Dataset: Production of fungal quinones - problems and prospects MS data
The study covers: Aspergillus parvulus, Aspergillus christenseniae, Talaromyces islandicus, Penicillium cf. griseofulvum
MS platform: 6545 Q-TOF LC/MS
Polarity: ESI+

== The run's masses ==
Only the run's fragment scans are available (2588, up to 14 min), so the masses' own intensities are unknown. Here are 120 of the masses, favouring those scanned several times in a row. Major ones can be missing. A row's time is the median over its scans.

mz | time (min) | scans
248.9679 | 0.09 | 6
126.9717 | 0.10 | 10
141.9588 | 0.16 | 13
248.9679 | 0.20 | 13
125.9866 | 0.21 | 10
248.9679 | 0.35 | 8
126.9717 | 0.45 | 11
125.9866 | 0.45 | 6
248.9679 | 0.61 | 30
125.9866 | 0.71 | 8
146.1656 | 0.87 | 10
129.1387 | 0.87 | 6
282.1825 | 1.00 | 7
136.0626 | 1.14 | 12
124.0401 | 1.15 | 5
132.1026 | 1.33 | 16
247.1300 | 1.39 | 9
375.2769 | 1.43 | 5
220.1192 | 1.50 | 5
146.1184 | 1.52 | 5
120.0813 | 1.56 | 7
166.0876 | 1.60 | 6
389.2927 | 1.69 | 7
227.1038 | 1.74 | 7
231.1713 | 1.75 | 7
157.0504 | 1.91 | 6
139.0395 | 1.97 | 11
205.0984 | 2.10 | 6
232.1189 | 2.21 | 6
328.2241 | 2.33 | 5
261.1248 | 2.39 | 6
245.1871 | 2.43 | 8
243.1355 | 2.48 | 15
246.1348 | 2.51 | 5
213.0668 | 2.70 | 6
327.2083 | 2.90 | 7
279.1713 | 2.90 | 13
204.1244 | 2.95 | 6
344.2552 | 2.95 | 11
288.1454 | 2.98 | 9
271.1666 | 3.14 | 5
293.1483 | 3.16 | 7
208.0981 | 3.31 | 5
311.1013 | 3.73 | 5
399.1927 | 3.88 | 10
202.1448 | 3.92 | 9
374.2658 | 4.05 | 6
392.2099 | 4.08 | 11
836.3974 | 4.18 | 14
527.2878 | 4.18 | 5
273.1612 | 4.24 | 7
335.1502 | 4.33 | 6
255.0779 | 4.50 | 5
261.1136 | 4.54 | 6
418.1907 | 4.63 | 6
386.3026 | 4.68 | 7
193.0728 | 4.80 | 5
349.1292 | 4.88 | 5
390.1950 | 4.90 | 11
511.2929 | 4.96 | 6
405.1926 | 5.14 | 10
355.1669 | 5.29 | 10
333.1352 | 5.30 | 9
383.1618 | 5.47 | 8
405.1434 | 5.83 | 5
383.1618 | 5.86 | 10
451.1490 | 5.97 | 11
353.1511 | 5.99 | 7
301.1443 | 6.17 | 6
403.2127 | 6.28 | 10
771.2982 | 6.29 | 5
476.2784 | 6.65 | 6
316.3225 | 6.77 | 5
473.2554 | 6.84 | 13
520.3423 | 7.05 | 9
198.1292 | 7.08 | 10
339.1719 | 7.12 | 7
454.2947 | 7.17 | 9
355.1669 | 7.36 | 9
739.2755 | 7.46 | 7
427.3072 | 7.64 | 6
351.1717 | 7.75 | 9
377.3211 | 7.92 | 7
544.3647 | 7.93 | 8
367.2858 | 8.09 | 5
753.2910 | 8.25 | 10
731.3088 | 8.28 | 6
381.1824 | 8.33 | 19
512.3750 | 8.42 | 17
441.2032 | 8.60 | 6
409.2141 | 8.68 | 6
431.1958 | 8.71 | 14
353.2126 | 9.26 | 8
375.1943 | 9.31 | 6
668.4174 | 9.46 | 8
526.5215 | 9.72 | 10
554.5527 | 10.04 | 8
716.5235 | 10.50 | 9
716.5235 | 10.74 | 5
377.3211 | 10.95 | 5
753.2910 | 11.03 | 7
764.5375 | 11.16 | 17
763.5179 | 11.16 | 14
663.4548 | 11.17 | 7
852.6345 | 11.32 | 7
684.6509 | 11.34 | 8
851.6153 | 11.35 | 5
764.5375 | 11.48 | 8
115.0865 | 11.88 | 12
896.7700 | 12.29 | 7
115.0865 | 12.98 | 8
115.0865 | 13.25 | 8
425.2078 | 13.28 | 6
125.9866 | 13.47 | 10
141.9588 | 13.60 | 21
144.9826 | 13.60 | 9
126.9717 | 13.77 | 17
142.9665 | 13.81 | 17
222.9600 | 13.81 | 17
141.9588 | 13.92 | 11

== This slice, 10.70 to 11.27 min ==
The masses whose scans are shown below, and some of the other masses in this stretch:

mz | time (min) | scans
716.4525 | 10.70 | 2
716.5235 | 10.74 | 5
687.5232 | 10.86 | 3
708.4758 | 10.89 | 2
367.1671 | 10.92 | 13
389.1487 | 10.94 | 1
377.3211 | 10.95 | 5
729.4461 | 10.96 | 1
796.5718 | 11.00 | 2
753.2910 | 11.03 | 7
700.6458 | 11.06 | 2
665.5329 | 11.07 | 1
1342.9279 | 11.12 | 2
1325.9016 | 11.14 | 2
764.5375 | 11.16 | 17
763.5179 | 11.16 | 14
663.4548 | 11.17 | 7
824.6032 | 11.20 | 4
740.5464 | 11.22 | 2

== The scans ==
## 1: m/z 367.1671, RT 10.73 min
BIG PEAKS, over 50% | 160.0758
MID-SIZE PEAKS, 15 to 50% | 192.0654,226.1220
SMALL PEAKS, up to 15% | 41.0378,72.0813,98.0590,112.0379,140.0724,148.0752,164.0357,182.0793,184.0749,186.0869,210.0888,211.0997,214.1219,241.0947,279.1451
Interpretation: Ion C21H23N2O4+, likely [M+H]+ of C21H22N2O4; structure open. Confidence 0.90.
Annotated peaks:
m/z 41.0378 C3H5+
m/z 72.0813 C4H10N+
m/z 98.0590 C5H8NO+
m/z 148.0752 C9H10NO+
m/z 160.0758 C10H10NO+
m/z 184.0749 C12H10NO+
m/z 192.0654 C10H10NO3+
m/z 214.1219 C14H16NO+
m/z 226.1220 C15H16NO+
Possible structures for C21H22N2O4 [M+H]+ (probability):
Speradine a, CC(=O)C1=C(O)C2C3C4C(=O)N(C)c5cccc(c54)CC3C(C)(C)N2C1=O: 0.42
none of these: 0.58

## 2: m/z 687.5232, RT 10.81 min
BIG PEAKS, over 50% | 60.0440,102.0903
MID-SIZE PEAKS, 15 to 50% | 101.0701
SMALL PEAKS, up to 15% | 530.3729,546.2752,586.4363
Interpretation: Low-mass fragments fit 101.0701 C4H9N2O+, 60.0440 C2H6NO+. No confident formula. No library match.

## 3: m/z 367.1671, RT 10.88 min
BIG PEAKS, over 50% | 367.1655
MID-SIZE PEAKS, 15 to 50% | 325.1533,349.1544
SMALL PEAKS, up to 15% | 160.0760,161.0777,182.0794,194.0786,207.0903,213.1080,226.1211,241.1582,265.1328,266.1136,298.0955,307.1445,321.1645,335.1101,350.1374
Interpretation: Ion formula C21H23N2O4+; adduct and structure open. Confidence 0.99.
Annotated peaks:
m/z 160.0760 C10H10NO+
m/z 207.0903 C14H11N2+
m/z 226.1211 C15H16NO+
m/z 241.1582 C17H21O+
m/z 265.1328 C17H17N2O+
m/z 298.0955 C16H14N2O4+•
m/z 307.1445 C19H19N2O2+ (loss of C2H4O2)
m/z 325.1533 C19H21N2O3+ (loss of C2H2O)
m/z 349.1544 C21H21N2O3+ (loss of H2O)
m/z 350.1374 C21H20NO4+ (loss of NH3)
m/z 367.1655 C21H23N2O4+ (precursor)

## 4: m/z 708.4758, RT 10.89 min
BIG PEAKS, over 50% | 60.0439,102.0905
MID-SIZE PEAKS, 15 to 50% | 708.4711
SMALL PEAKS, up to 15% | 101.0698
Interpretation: Low-mass fragments fit 101.0698 C4H9N2O+, 60.0439 C2H6NO+. No confident formula. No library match.

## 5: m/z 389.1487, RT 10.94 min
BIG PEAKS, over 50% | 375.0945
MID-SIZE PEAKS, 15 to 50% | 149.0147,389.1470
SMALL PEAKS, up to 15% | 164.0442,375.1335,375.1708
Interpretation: Ion formula C21H22N2NaO4+; adduct and structure open. This ion alone may not settle the call. Much of the strong signal is not assigned to this ion.

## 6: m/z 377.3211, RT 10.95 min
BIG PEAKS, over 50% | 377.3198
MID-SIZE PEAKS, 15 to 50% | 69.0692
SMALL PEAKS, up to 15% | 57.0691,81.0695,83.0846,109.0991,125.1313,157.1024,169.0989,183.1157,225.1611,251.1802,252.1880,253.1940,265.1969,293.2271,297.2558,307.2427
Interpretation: Ion formula C28H41+; adduct and structure open. Confidence 1.00.
Annotated peaks:
m/z 57.0691 C4H9+
m/z 69.0692 C5H9+
m/z 81.0695 C6H9+
m/z 83.0846 C6H11+
m/z 125.1313 C9H17+
m/z 183.1157 C14H15+
m/z 251.1802 C19H23+
m/z 253.1940 C19H25+
m/z 293.2271 C22H29+ (loss of C6H12)
m/z 297.2558 C22H33+ (loss of C6H8)
m/z 307.2427 C23H31+ (loss of C5H10)
m/z 377.3198 C28H41+ (precursor)

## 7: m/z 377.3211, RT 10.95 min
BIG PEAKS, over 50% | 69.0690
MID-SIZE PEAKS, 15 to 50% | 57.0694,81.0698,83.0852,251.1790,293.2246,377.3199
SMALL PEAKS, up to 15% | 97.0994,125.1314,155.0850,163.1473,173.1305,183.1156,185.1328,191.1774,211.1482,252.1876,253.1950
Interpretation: Ion formula C28H41+; adduct and structure open. Confidence 1.00. Likely class: Steroids and steroid derivatives.
Annotated peaks:
m/z 57.0694 C4H9+
m/z 69.0690 C5H9+
m/z 81.0698 C6H9+
m/z 83.0852 C6H11+
m/z 125.1314 C9H17+
m/z 155.0850 C12H11+
m/z 163.1473 C12H19+
m/z 183.1156 C14H15+
m/z 185.1328 C14H17+
m/z 211.1482 C16H19+
m/z 251.1790 C19H23+
m/z 253.1950 C19H25+
m/z 293.2246 C22H29+ (loss of C6H12)
m/z 377.3199 C28H41+ (precursor)

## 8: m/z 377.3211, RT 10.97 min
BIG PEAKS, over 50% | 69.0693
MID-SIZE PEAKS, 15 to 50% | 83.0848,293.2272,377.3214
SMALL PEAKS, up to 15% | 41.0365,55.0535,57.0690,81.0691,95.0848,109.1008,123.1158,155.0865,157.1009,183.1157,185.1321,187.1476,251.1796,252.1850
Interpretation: Ion formula C28H41+; adduct and structure open. Confidence 0.99. Likely class: Steroids and steroid derivatives.
Annotated peaks:
m/z 55.0535 C4H7+
m/z 57.0690 C4H9+
m/z 69.0693 C5H9+
m/z 81.0691 C6H9+
m/z 83.0848 C6H11+
m/z 95.0848 C7H11+
m/z 109.1008 C8H13+
m/z 123.1158 C9H15+
m/z 157.1009 C12H13+
m/z 183.1157 C14H15+
m/z 185.1321 C14H17+
m/z 187.1476 C14H19+
m/z 251.1796 C19H23+
m/z 293.2272 C22H29+ (loss of C6H12)
m/z 377.3214 C28H41+ (precursor)

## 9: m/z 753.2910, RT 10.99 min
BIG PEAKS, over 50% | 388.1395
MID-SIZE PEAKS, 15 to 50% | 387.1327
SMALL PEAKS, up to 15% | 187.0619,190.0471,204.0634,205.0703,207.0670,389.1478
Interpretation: Ranked ion formulas (unconfirmed): C38H45N2O14+, score 0.08. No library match.

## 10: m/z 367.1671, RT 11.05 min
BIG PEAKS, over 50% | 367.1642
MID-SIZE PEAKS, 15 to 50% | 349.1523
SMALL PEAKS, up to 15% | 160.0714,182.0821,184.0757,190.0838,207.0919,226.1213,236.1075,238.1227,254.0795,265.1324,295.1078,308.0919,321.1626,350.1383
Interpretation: Ion C21H23N2O4+, likely [M+H]+ of C21H22N2O4; structure open. Confidence 0.77.
Annotated peaks:
m/z 184.0757 C12H10NO+
m/z 207.0919 C14H11N2+
m/z 226.1213 C15H16NO+
m/z 236.1075 C16H14NO+
m/z 238.1227 C16H16NO+
m/z 254.0795 C15H12NO3+
m/z 265.1324 C17H17N2O+
m/z 295.1078 C17H15N2O3+ (loss of C4H8O)
m/z 308.0919 C18H14NO4+ (loss of C3H9N)
m/z 349.1523 C21H21N2O3+ (loss of H2O)
m/z 350.1383 C21H20NO4+ (loss of NH3)
m/z 367.1642 C21H23N2O4+ (precursor)
Possible structures for C21H22N2O4 [M+H]+ (probability):
Speradine a, CC(=O)C1=C(O)C2C3C4C(=O)N(C)c5cccc(c54)CC3C(C)(C)N2C1=O: 0.26
none of these: 0.74

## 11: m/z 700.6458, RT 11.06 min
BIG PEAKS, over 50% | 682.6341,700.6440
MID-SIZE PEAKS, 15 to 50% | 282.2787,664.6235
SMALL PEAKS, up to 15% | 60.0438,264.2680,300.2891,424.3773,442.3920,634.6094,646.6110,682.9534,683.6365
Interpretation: A weak lead: Cer 42:0;O5, C42H85NO6, [M+H]+. Confidence 0.60.
Annotated peaks:
m/z 60.0438 C2H6NO+
m/z 264.2680 C18H34N+
m/z 282.2787 C18H36NO+
m/z 300.2891 C18H38NO2+
m/z 646.6110 C42H80NO3+ (loss of 3 H2O)
m/z 664.6235 C42H82NO4+ (loss of 2 H2O)
m/z 682.6341 C42H84NO5+ (loss of H2O)
m/z 700.6440 C42H86NO6+ (precursor)

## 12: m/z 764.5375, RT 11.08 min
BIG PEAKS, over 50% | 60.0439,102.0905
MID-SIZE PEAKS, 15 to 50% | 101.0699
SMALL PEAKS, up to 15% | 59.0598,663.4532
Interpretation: Low-mass fragments fit 101.0699 C4H9N2O+, 60.0439 C2H6NO+. No confident formula. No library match.

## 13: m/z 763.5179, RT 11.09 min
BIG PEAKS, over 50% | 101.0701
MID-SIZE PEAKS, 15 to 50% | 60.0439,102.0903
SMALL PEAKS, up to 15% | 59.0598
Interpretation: Low-mass fragments fit 101.0701 C4H9N2O+, 60.0439 C2H6NO+, 59.0598 C2H7N2+. No confident formula. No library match.

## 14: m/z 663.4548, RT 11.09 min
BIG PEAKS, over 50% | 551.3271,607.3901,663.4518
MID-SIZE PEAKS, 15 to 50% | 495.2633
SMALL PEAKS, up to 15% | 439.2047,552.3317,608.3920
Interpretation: Level 3: C42H63O4P | [M+H]+ | Tris(2,4-di-tert-butylphenyl)phosphate or isomer | CC(C)(C)c1ccc(OP(=O)(Oc2ccc(C(C)(C)C)cc2C(C)(C)C)Oc2ccc(C(C)(C)C)cc2C(C)(C)C)c(C(C)(C)C)c1.
Annotated peaks:
m/z 495.2633 C30H40O4P+
m/z 551.3271 C34H48O4P+
m/z 607.3901 C38H56O4P+ (loss of C4H8)
m/z 663.4518 C42H64O4P+ (precursor)

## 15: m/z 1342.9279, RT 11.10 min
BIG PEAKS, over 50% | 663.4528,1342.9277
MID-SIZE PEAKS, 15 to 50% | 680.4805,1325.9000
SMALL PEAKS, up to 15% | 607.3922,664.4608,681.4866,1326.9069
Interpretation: Comes out with scan 14, and the two masses fit one molecule, C42H63O4P, as [M+H]+ there and [2M+NH4]+ here. The ion is then C84H130NO8P2+.

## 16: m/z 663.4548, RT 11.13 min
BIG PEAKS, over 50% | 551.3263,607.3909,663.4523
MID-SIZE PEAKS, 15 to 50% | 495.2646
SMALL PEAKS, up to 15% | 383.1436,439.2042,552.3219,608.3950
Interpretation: [M+H]+ of C42H63O4P, probably Tris(2,4-di-tert-butylphenyl)phosphate, CC(C)(C)c1ccc(OP(=O)(Oc2ccc(C(C)(C)C)cc2C(C)(C)C)Oc2ccc(C(C)(C)C)cc2C(C)(C)C)c(C(C)(C)C)c1. Confidence 0.78.
Annotated peaks:
m/z 495.2646 C30H40O4P+
m/z 551.3263 C34H48O4P+
m/z 607.3909 C38H56O4P+ (loss of C4H8)
m/z 663.4523 C42H64O4P+ (precursor)
Possible structures for C42H63O4P [M+H]+ (probability):
Tris(2,4-di-tert-butylphenyl)phosphate, CC(C)(C)c1ccc(OP(=O)(Oc2ccc(C(C)(C)C)cc2C(C)(C)C)Oc2ccc(C(C)(C)C)cc2C(C)(C)C)c(C(C)(C)C)c1: 0.78
none of these: 0.22

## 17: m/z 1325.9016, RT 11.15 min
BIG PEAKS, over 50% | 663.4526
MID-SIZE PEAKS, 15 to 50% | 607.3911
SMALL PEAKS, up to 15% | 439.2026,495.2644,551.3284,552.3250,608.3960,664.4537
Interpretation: Comes out with scan 16, and the two masses fit one molecule, C42H63O4P, as [M+H]+ there and [2M+H]+ here. That would make the ion C84H127O8P2+.

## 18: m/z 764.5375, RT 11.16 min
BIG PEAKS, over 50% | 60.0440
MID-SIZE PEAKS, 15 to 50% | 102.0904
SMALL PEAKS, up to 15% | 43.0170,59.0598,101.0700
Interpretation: Low-mass fragments fit 101.0700 C4H9N2O+, 60.0440 C2H6NO+, 59.0598 C2H7N2+. No confident formula. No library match.

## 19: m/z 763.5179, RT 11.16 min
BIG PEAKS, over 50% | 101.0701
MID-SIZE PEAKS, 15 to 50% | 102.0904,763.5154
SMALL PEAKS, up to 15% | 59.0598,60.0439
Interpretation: Low-mass fragments fit 101.0701 C4H9N2O+, 60.0439 C2H6NO+, 59.0598 C2H7N2+. No confident formula. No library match.

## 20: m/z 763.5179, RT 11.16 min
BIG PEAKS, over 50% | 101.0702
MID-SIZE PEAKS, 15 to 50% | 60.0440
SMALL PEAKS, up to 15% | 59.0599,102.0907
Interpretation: Low-mass fragments fit 101.0702 C4H9N2O+, 60.0440 C2H6NO+, 59.0599 C2H7N2+. No confident formula. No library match.

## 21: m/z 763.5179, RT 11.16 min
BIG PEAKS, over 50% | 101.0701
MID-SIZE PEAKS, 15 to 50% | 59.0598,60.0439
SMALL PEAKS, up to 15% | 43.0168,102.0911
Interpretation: Low-mass fragments fit 101.0701 C4H9N2O+, 60.0439 C2H6NO+, 59.0598 C2H7N2+. No confident formula. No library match.

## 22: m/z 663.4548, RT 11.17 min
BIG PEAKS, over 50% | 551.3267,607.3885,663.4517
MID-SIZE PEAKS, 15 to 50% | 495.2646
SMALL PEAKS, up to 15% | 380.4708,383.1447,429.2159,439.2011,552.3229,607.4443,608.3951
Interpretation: Tentative: Tris(2,4-di-tert-butylphenyl)phosphate (C42H63O4P, [M+H]+), CC(C)(C)c1ccc(OP(=O)(Oc2ccc(C(C)(C)C)cc2C(C)(C)C)Oc2ccc(C(C)(C)C)cc2C(C)(C)C)c(C(C)(C)C)c1, or a close isomer.
Annotated peaks:
m/z 439.2011 C26H32O4P+
m/z 495.2646 C30H40O4P+
m/z 551.3267 C34H48O4P+
m/z 607.3885 C38H56O4P+ (loss of C4H8)
m/z 663.4517 C42H64O4P+ (precursor)

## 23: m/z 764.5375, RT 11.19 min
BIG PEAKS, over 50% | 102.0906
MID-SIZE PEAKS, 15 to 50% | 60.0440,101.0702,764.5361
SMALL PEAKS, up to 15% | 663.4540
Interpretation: Low-mass fragments fit 101.0702 C4H9N2O+, 60.0440 C2H6NO+. No confident formula. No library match.

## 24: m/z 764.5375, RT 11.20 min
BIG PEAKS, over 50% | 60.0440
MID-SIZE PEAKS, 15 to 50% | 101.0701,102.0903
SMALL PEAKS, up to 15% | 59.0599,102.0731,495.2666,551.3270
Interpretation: Low-mass fragments fit 101.0701 C4H9N2O+, 60.0440 C2H6NO+, 59.0599 C2H7N2+. No confident formula. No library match.

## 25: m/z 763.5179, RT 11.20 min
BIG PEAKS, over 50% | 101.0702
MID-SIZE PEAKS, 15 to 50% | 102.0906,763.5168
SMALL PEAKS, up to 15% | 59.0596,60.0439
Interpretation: Low-mass fragments fit 101.0702 C4H9N2O+, 60.0439 C2H6NO+. No confident formula. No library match.

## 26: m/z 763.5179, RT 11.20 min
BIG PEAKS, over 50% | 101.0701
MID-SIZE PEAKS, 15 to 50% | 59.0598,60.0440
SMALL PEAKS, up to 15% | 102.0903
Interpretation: Low-mass fragments fit 101.0701 C4H9N2O+, 60.0440 C2H6NO+, 59.0598 C2H7N2+. No confident formula. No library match.

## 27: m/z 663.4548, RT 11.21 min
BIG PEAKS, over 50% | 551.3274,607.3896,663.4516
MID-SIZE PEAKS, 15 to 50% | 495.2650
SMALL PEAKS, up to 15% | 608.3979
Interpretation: Tentative: Tris(2,4-di-tert-butylphenyl)phosphate (C42H63O4P, [M+H]+), CC(C)(C)c1ccc(OP(=O)(Oc2ccc(C(C)(C)C)cc2C(C)(C)C)Oc2ccc(C(C)(C)C)cc2C(C)(C)C)c(C(C)(C)C)c1, or a close isomer.
Annotated peaks:
m/z 495.2650 C30H40O4P+
m/z 551.3274 C34H48O4P+
m/z 607.3896 C38H56O4P+ (loss of C4H8)
m/z 663.4516 C42H64O4P+ (precursor)

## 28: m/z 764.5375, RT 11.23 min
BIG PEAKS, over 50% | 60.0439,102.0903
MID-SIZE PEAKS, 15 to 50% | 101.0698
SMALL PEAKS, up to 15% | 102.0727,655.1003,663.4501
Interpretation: Low-mass fragments fit 101.0698 C4H9N2O+, 60.0439 C2H6NO+. No confident formula. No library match.

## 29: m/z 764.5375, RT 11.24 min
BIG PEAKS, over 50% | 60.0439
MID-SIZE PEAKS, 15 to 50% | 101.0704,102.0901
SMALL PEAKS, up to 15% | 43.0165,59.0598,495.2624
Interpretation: Low-mass fragments fit 101.0704 C4H9N2O+, 60.0439 C2H6NO+, 59.0598 C2H7N2+. No confident formula. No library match.

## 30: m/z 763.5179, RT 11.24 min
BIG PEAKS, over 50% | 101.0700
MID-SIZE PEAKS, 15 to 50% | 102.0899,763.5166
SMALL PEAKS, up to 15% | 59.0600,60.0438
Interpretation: Low-mass fragments fit 101.0700 C4H9N2O+, 59.0600 C2H7N2+. No confident formula. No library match.

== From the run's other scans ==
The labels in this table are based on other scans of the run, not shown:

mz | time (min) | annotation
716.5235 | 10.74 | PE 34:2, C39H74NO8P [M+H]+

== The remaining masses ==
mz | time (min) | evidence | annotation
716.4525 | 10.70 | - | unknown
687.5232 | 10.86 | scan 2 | unknown
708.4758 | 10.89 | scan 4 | unknown
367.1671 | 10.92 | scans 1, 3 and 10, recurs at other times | probably C21H22N2O4 [M+H]+ (perhaps background, or a peak's tail)
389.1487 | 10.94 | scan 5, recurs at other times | probably C21H22N2NaO4+ (the spectrum may be mixed) (perhaps background, or a peak's tail)
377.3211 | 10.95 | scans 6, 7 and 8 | C28H41+
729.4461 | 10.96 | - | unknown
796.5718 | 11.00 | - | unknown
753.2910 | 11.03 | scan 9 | unknown
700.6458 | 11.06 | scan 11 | tentatively Cer 42:0;O5, C42H85NO6 [M+H]+
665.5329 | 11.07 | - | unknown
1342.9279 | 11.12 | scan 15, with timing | probably [2M+NH4]+ of the molecule that gives 663.4548 (likely Tris(2,4-di-tert-butylphenyl)phosphate), usually a lab contaminant
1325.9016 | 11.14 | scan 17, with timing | probably [2M+H]+ of the molecule that gives 663.4548 (likely Tris(2,4-di-tert-butylphenyl)phosphate), usually a lab contaminant
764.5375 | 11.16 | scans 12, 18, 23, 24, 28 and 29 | unknown
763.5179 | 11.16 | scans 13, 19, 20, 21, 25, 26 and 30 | unknown
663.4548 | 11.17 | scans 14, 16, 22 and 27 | likely Tris(2,4-di-tert-butylphenyl)phosphate, C42H63O4P [M+H]+, usually a lab contaminant
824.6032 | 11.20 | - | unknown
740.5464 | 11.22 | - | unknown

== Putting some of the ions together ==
- At 11.17 min, 3 masses probably come from one molecule, likely Tris(2,4-di-tert-butylphenyl)phosphate (C42H63O4P), usually a lab contaminant: 663.4548 [M+H]+, 1325.9016 [2M+H]+ and 1342.9279 [2M+NH4]+.